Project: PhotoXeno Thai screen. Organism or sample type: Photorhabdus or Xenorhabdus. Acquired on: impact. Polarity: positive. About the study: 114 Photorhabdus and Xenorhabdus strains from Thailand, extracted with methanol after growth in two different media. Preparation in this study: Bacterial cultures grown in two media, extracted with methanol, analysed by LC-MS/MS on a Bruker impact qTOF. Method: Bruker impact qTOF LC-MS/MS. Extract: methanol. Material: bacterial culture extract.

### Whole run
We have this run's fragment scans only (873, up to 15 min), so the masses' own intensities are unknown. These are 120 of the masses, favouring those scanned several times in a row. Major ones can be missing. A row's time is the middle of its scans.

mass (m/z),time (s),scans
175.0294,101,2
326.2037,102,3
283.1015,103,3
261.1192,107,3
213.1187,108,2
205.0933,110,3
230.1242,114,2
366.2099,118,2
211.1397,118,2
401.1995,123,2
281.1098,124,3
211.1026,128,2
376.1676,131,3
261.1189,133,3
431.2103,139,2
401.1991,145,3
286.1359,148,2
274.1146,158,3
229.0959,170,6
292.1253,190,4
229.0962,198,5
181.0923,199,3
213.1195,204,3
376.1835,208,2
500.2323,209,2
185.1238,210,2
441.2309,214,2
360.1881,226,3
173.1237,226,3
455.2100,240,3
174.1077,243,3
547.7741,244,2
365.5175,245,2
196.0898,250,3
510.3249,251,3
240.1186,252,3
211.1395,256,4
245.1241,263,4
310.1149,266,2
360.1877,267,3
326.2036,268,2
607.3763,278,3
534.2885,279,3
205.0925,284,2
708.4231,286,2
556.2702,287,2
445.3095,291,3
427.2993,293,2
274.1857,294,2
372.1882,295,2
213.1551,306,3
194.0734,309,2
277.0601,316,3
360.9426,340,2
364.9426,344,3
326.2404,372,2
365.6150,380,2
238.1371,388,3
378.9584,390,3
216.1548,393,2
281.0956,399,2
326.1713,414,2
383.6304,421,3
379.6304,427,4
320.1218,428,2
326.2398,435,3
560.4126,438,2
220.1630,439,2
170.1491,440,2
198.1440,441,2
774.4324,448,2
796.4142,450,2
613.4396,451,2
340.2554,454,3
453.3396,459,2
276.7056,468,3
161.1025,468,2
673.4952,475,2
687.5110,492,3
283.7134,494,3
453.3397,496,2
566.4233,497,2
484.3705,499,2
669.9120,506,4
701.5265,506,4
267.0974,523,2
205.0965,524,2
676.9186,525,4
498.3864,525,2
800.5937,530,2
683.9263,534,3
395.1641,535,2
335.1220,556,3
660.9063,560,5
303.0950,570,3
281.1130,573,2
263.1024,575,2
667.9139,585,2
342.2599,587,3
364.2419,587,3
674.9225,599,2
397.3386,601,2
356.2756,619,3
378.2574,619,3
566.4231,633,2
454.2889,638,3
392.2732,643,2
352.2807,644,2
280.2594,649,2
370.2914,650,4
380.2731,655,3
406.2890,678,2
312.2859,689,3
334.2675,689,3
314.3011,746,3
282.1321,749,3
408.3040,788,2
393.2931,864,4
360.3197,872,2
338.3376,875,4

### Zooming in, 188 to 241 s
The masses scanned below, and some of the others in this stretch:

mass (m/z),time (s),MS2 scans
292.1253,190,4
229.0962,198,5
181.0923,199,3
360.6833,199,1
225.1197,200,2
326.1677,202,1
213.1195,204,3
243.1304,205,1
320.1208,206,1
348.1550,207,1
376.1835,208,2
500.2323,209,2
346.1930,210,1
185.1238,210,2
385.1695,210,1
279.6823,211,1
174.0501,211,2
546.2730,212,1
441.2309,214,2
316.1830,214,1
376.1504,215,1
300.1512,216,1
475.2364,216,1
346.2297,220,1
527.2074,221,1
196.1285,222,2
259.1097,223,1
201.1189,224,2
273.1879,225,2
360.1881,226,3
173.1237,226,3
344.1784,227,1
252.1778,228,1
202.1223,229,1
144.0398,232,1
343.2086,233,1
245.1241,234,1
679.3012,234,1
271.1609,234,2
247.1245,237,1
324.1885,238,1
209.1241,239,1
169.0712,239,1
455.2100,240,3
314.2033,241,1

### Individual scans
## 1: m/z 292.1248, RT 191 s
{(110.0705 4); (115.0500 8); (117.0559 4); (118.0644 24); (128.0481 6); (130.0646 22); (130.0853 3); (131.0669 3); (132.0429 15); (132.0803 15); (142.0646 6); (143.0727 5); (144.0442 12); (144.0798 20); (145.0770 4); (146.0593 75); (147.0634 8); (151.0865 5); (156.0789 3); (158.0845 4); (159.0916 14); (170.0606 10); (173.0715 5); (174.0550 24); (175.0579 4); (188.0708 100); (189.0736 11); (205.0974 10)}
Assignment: [M+H]+ of C14H17N3O4; a weak lead is NC(CO)C(=O)NC(Cc1c[nH]c2ccccc12)C(=O)O or something close to it. Estimated probability 0.61. Likely class: Carboxylic acids and derivatives. This scan alone may not settle the call.
Assigned peaks:
  115.0500 = C4H7N2O2+
  118.0644 = C8H8N+
  128.0481 = C9H6N+
  130.0646 = C9H8N+
  132.0429 = C8H6NO+
  132.0803 = C9H10N+
  142.0646 = C10H8N+
  144.0442 = C9H6NO+
  144.0798 = C10H10N+
  146.0593 = C9H8NO+
  151.0865 = C8H11N2O+
  159.0916 = C10H11N2+
  170.0606 = C11H8NO+
  173.0715 = C10H9N2O+
  174.0550 = C10H8NO2+
  188.0708 = C11H10NO2+
  205.0974 = C11H13N2O2+

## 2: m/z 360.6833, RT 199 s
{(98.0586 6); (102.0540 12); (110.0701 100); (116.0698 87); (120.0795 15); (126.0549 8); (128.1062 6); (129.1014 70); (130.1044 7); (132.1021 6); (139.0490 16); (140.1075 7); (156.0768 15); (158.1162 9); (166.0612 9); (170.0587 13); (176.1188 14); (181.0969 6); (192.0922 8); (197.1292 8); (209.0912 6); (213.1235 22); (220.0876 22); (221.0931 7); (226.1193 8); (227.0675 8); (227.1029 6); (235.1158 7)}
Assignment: Fragments with one fitting formula: 116.0698 C5H10NO2+, 102.0540 C4H8NO2+. Formula: undetermined. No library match.

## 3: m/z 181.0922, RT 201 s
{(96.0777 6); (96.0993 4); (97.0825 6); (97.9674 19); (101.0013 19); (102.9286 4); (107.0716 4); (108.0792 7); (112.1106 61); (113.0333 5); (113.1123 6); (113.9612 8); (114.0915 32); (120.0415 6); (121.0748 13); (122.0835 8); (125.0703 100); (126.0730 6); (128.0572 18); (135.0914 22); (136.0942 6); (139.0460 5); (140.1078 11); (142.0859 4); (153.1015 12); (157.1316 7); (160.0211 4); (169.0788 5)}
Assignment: Fragments with one fitting formula: 112.1106 C7H14N+. Formula: undetermined. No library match.

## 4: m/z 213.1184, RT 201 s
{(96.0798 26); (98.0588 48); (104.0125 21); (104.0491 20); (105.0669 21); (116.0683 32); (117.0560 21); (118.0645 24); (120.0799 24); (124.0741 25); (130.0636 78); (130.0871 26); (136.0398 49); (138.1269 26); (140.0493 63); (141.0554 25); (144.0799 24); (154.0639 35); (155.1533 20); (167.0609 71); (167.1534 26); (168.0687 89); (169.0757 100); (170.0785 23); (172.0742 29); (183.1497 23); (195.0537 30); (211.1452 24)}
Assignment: Fragments with one fitting formula: 116.0683 C5H10NO2+. Formula: undetermined. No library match.

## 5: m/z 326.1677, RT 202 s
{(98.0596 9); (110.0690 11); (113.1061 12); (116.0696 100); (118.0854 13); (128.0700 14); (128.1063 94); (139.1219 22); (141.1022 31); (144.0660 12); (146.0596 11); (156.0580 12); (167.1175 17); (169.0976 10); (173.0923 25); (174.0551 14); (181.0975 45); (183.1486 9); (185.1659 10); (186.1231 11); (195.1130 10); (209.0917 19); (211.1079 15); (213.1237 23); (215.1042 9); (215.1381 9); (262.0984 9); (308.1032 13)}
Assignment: Fragments with one fitting formula: 118.0854 C5H12NO2+, 116.0696 C5H10NO2+, 113.1061 C6H13N2+. Candidate ion formulas, none certain: C15H24N3O5+ 0.16. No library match.

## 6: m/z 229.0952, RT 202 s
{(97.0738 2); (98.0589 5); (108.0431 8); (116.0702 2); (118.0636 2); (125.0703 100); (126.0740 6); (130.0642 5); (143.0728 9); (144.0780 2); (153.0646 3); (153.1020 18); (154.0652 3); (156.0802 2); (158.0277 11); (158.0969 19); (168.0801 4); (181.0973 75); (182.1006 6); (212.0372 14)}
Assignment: Candidate ion formulas, none certain: C13H13N2O2+ 0.65. Under C13H13N2O2+: fragment formulas: 168.0801 C12H10N+, 158.0969 C11H12N+, 130.0642 C9H8N+, 125.0703 C6H9N2O+, 108.0431 C6H6NO+, 98.0589 C5H8NO+. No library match.

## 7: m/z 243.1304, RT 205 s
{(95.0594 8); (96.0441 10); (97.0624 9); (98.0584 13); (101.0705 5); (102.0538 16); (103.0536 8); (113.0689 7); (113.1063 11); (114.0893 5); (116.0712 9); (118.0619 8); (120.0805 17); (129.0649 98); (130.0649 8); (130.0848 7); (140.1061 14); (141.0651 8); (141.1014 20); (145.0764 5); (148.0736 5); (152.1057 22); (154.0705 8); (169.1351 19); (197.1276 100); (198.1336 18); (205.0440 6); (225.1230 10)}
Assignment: Likely formula C11H18N2O4 ([M+H]+, ion C11H19N2O4+). This scan alone may not settle the call. Estimated probability 0.89.
Assigned peaks:
  95.0594 = C5H7N2+
  96.0441 = C5H6NO+
  97.0624 = C6H9O+
  98.0584 = C5H8NO+
  101.0705 = C4H9N2O+
  102.0538 = C4H8NO2+
  103.0536 = C8H7+
  113.0689 = C5H9N2O+
  113.1063 = C6H13N2+
  114.0893 = C6H12NO+
  116.0712 = C5H10NO2+
  120.0805 = C8H10N+
  129.0649 = C5H9N2O2+
  130.0649 = C9H8N+
  130.0848 = C6H12NO2+
  140.1061 = C8H14NO+
  141.0651 = C6H9N2O2+
  141.1014 = C7H13N2O+
  145.0764 = C9H9N2+
  148.0736 = C9H10NO+
  152.1057 = C9H14NO+
  197.1276 = C10H17N2O2+
  225.1230 = C11H17N2O3+

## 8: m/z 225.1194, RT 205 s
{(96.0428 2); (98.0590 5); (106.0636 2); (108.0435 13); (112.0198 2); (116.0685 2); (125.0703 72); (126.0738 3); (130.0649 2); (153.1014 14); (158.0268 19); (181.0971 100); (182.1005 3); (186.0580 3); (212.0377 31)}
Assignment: Ion formula C11H17N2O3+; adduct and structure open. This scan alone may not settle the call. Estimated probability 0.91.
Assigned peaks:
  98.0590 = C5H8NO+
  108.0435 = C6H6NO+
  125.0703 = C6H9N2O+
  153.1014 = C8H13N2O+
  181.0971 = C9H13N2O2+

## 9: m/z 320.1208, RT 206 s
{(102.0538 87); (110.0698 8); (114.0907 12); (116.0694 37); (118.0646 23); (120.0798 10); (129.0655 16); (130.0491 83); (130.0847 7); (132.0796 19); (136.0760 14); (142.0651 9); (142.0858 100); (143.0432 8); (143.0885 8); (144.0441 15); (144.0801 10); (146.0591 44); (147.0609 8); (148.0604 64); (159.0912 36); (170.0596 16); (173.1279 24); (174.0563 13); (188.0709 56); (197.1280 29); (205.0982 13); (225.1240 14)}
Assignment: Ion formula probably C15H18N3O5+. Estimated probability 0.56.
Assigned peaks:
  102.0538 = C4H8NO2+
  110.0698 = C5H8N3+
  114.0907 = C6H12NO+
  116.0694 = C5H10NO2+
  118.0646 = C8H8N+
  120.0798 = C8H10N+
  129.0655 = C5H9N2O2+
  130.0491 = C5H8NO3+
  130.0847 = C6H12NO2+
  132.0796 = C9H10N+
  136.0760 = C8H10NO+
  142.0651 = C10H8N+
  142.0858 = C7H12NO2+
  143.0432 = C5H7N2O3+
  144.0441 = C9H6NO+
  144.0801 = C10H10N+
  146.0591 = C9H8NO+
  148.0604 = C5H10NO4+
  159.0912 = C10H11N2+
  170.0596 = C11H8NO+
  188.0709 = C11H10NO2+
  205.0982 = C11H13N2O2+

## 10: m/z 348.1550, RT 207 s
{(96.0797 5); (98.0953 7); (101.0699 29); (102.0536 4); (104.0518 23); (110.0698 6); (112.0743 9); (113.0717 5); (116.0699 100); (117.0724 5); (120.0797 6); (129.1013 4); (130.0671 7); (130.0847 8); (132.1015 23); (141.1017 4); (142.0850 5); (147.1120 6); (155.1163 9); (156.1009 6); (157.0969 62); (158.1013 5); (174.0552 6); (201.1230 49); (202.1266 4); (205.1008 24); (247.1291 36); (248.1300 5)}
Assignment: Likely formula C14H25N3O5S ([M+H]+, ion C14H26N3O5S+). Estimated probability 0.78.
Candidates for C14H25N3O5S [M+H]+, with the chance of each:
  Thr-Met-Pro, CSCCC(NC(=O)C(N)C(C)O)C(=O)N1CCCC1C(=O)O (0.24)
  something else (0.76)
Assigned peaks:
  96.0797 = C6H10N+
  98.0953 = C6H12N+
  101.0699 = C4H9N2O+
  102.0536 = C4H8NO2+
  104.0518 = C4H10NS+
  110.0698 = C5H8N3+
  112.0743 = C6H10NO+
  113.0717 = C5H9N2O+
  116.0699 = C5H10NO2+
  120.0797 = C8H10N+
  130.0671 = C6H12NS+
  130.0847 = C6H12NO2+
  132.1015 = C6H14NO2+
  142.0850 = C7H12NO2+
  147.1120 = C6H15N2O2+
  155.1163 = C8H15N2O+
  156.1009 = C8H14NO2+
  157.0969 = C7H13N2O2+
  174.0552 = C10H8NO2+
  201.1230 = C9H17N2O3+
  205.1008 = C8H17N2O2S+
  247.1291 = C10H19N2O5+

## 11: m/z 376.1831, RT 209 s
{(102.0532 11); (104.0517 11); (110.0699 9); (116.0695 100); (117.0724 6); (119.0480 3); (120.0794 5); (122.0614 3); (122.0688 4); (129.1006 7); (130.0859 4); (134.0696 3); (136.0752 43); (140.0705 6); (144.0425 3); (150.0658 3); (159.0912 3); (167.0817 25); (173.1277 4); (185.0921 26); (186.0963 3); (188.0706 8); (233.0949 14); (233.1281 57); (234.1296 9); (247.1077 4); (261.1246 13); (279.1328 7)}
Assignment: Fragments with one fitting formula: 116.0695 C5H10NO2+, 102.0532 C4H8NO2+. Candidate ion formulas, none certain: C19H26N3O5+ 0.22. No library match.

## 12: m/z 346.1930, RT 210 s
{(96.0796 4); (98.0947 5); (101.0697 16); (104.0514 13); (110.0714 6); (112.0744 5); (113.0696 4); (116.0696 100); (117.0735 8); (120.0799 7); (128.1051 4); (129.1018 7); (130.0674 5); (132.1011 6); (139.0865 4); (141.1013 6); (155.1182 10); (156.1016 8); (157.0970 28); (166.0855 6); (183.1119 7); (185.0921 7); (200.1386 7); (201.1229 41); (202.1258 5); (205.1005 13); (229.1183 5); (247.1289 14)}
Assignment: Fragments with one fitting formula: 116.0696 C5H10NO2+, 101.0697 C4H9N2O+, 98.0947 C6H12N+. Formula: undetermined. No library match.

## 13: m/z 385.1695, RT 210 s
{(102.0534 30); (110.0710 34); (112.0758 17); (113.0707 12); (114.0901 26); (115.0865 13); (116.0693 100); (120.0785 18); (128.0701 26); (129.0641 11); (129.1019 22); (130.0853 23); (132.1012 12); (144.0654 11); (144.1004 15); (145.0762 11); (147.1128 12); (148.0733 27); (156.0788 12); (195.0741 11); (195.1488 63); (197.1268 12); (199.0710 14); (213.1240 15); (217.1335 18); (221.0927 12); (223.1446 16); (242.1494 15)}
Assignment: Fragments with one fitting formula: 116.0693 C5H10NO2+, 115.0865 C5H11N2O+, 102.0534 C4H8NO2+. Formula: undetermined. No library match.

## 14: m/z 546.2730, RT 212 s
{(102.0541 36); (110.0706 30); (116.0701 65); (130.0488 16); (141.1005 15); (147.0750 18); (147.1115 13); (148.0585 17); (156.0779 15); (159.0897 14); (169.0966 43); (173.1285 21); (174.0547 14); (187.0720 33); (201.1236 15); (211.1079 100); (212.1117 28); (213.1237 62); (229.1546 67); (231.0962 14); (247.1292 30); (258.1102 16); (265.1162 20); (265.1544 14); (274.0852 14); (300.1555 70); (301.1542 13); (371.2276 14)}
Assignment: Likely formula C23H39N5O10 ([M+H]+, ion C23H40N5O10+). This scan alone may not settle the call. Estimated probability 0.92.
Assigned peaks:
  102.0541 = C4H8NO2+
  110.0706 = C5H8N3+
  116.0701 = C5H10NO2+
  130.0488 = C5H8NO3+
  141.1005 = C7H13N2O+
  147.0750 = C5H11N2O3+
  147.1115 = C6H15N2O2+
  148.0585 = C5H10NO4+
  159.0897 = C10H11N2+
  169.0966 = C8H13N2O2+
  173.1285 = C8H17N2O2+
  174.0547 = C10H8NO2+
  187.0720 = C7H11N2O4+
  201.1236 = C9H17N2O3+
  211.1079 = C10H15N2O3+
  229.1546 = C11H21N2O3+
  231.0962 = C9H15N2O5+
  258.1102 = C15H16NO3+
  265.1162 = C13H17N2O4+

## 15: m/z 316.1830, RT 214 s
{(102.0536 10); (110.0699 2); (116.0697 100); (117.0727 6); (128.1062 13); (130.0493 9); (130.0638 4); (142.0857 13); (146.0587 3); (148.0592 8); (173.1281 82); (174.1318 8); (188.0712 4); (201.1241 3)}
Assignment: Likely formula C14H25N3O5 ([M+H]+, ion C14H26N3O5+). Estimated probability 1.00. Likely class: Carboxylic acids and derivatives.
Candidates for C14H25N3O5 [M+H]+, with the chance of each:
  Thr-Val-Pro, CC(C)C(NC(=O)C(N)C(C)O)C(=O)N1CCCC1C(=O)O (0.13)
  Ser-Ile-Pro, CCC(C)C(NC(=O)C(N)CO)C(=O)N1CCCC1C(=O)O (0.08)
  Ser-Leu-Pro, CC(C)CC(NC(=O)C(N)CO)C(=O)N1CCCC1C(=O)O (0.04)
  something else (0.75)
Assigned peaks:
  102.0536 = C4H8NO2+
  116.0697 = C5H10NO2+
  128.1062 = C7H14NO+
  130.0493 = C5H8NO3+
  142.0857 = C7H12NO2+
  148.0592 = C5H10NO4+
  173.1281 = C8H17N2O2+
  188.0712 = C11H10NO2+

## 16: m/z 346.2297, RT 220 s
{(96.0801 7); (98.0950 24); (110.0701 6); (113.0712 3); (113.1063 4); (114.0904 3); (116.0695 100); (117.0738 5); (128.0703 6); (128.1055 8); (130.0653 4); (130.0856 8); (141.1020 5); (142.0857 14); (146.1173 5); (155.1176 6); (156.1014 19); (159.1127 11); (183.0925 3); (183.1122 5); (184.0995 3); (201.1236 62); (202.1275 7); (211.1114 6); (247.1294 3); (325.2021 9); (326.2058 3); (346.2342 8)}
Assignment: Fragments with one fitting formula: 116.0695 C5H10NO2+, 98.0950 C6H12N+. Formula: undetermined. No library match.

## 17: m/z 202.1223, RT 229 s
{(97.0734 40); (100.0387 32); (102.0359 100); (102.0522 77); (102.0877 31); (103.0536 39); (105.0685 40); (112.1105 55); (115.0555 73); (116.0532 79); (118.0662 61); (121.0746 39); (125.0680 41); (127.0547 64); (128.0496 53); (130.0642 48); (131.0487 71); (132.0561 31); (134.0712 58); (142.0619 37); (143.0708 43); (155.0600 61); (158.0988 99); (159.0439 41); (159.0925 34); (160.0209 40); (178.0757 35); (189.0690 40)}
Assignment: Ion formula probably C13H16NO+. This scan alone may not settle the call. Much of the strong signal is not assigned to this ion.

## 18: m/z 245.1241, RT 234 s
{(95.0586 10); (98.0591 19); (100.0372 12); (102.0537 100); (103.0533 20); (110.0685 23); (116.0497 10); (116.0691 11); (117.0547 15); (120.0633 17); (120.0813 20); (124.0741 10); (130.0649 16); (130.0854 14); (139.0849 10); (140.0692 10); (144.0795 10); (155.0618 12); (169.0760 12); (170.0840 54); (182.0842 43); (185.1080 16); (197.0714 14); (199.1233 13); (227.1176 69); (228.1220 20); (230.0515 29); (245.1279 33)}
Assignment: Fragments with one fitting formula: 120.0633 C4H10NO3+, 116.0691 C5H10NO2+, 102.0537 C4H8NO2+. Candidate ion formulas, none certain: C14H17N2O2+ 0.20. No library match.

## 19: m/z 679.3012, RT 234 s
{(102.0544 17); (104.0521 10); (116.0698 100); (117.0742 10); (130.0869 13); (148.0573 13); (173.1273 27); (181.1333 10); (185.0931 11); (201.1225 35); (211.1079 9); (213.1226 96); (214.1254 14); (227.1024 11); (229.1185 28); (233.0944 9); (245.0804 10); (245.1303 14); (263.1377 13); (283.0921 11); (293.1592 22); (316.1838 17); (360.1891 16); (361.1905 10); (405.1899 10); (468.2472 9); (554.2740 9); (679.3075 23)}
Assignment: Ion formula probably C32H44N6NaO9+. This ion alone may not settle the call. Estimated probability 0.62.
Assigned peaks:
  102.0544 = C4H8NO2+
  116.0698 = C5H10NO2+
  130.0869 = C6H12NO2+
  181.1333 = C10H17N2O+
  679.3075 = precursor

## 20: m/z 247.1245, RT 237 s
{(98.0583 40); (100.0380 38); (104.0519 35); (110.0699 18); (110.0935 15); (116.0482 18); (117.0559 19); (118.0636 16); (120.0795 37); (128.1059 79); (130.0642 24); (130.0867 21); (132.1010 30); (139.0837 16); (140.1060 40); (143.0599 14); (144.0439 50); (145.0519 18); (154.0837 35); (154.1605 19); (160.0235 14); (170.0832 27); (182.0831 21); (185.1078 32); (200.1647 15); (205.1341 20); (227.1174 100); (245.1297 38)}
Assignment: Mass differences fit HF to 227.1174. Formula: undetermined. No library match.

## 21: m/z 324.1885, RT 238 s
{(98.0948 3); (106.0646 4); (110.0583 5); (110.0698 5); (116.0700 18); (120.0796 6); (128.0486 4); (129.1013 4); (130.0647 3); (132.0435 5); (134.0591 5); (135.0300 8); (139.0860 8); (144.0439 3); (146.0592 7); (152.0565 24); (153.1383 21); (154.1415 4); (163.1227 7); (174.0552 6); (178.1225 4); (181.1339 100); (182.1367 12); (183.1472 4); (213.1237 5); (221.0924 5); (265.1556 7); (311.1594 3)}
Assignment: Ion formula probably C16H26N3O4+. This scan alone may not settle the call. Estimated probability 0.58.
Assigned peaks:
  106.0646 = C7H8N+
  110.0583 = C6H8NO+
  110.0698 = C5H8N3+
  116.0700 = C5H10NO2+
  120.0796 = C8H10N+
  132.0435 = C8H6NO+
  134.0591 = C8H8NO+
  139.0860 = C7H11N2O+
  146.0592 = C9H8NO+
  153.1383 = C9H17N2+
  163.1227 = C10H15N2+
  174.0552 = C10H8NO2+
  178.1225 = C11H16NO+
  181.1339 = C10H17N2O+
  183.1472 = C10H19N2O+
  221.0924 = C11H13N2O3+
  265.1556 = C14H21N2O3+

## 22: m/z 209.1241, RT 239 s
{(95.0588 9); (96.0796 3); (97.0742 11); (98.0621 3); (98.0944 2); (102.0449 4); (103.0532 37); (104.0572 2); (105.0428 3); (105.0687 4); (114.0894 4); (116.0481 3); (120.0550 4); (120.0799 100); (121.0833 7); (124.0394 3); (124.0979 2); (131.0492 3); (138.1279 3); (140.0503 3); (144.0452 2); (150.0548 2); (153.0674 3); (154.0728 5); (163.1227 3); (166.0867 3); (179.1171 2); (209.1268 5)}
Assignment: Ion formula probably C11H17N2O2+. Estimated probability 0.89.
Assigned peaks:
  95.0588 = C5H7N2+
  97.0742 = C5H9N2+
  103.0532 = C8H7+
  105.0687 = C8H9+
  120.0799 = C8H10N+
  209.1268 = precursor

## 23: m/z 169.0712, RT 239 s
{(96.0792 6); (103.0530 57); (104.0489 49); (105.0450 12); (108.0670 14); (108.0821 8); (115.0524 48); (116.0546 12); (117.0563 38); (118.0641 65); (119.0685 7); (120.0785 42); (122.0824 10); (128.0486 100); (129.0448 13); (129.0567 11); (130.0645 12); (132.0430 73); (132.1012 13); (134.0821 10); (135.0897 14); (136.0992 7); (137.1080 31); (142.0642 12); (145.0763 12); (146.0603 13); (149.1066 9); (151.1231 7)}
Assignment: Formula: undetermined. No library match.

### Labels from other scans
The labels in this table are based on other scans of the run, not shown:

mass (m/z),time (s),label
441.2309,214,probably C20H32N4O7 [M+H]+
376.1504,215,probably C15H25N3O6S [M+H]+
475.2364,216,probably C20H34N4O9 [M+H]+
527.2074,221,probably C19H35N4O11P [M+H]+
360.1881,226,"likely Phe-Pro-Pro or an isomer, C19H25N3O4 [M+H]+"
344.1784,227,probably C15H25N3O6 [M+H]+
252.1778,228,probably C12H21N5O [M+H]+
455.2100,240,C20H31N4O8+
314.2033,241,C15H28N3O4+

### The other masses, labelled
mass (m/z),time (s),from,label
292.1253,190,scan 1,"tentatively NC(CO)C(=O)NC(Cc1c[nH]c2ccccc12)C(=O)O or an isomer, C14H17N3O4 [M+H]+"
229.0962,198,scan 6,unlabelled
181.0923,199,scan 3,unlabelled
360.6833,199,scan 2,unlabelled
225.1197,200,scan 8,probably C11H17N2O3+
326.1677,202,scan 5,unlabelled
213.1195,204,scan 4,unlabelled
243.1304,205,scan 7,probably C11H18N2O4 [M+H]+
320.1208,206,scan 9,tentatively C15H18N3O5+
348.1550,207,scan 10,probably C14H25N3O5S [M+H]+
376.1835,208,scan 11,unlabelled
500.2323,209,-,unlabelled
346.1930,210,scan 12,unlabelled
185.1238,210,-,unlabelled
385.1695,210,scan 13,unlabelled
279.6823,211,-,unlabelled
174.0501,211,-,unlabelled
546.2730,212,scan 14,probably C23H39N5O10 [M+H]+
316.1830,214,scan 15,probably C14H25N3O5 [M+H]+
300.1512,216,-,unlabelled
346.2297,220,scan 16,unlabelled
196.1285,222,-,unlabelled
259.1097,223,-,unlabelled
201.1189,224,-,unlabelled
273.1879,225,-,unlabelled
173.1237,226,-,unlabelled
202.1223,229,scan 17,tentatively C13H16NO+ (the spectrum may be mixed)
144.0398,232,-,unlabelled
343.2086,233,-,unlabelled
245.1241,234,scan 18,unlabelled
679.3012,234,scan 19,tentatively C32H44N6NaO9+
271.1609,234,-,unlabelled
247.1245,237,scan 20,unlabelled
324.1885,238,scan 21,tentatively C16H26N3O4+
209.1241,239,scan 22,tentatively C11H17N2O2+
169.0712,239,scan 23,unlabelled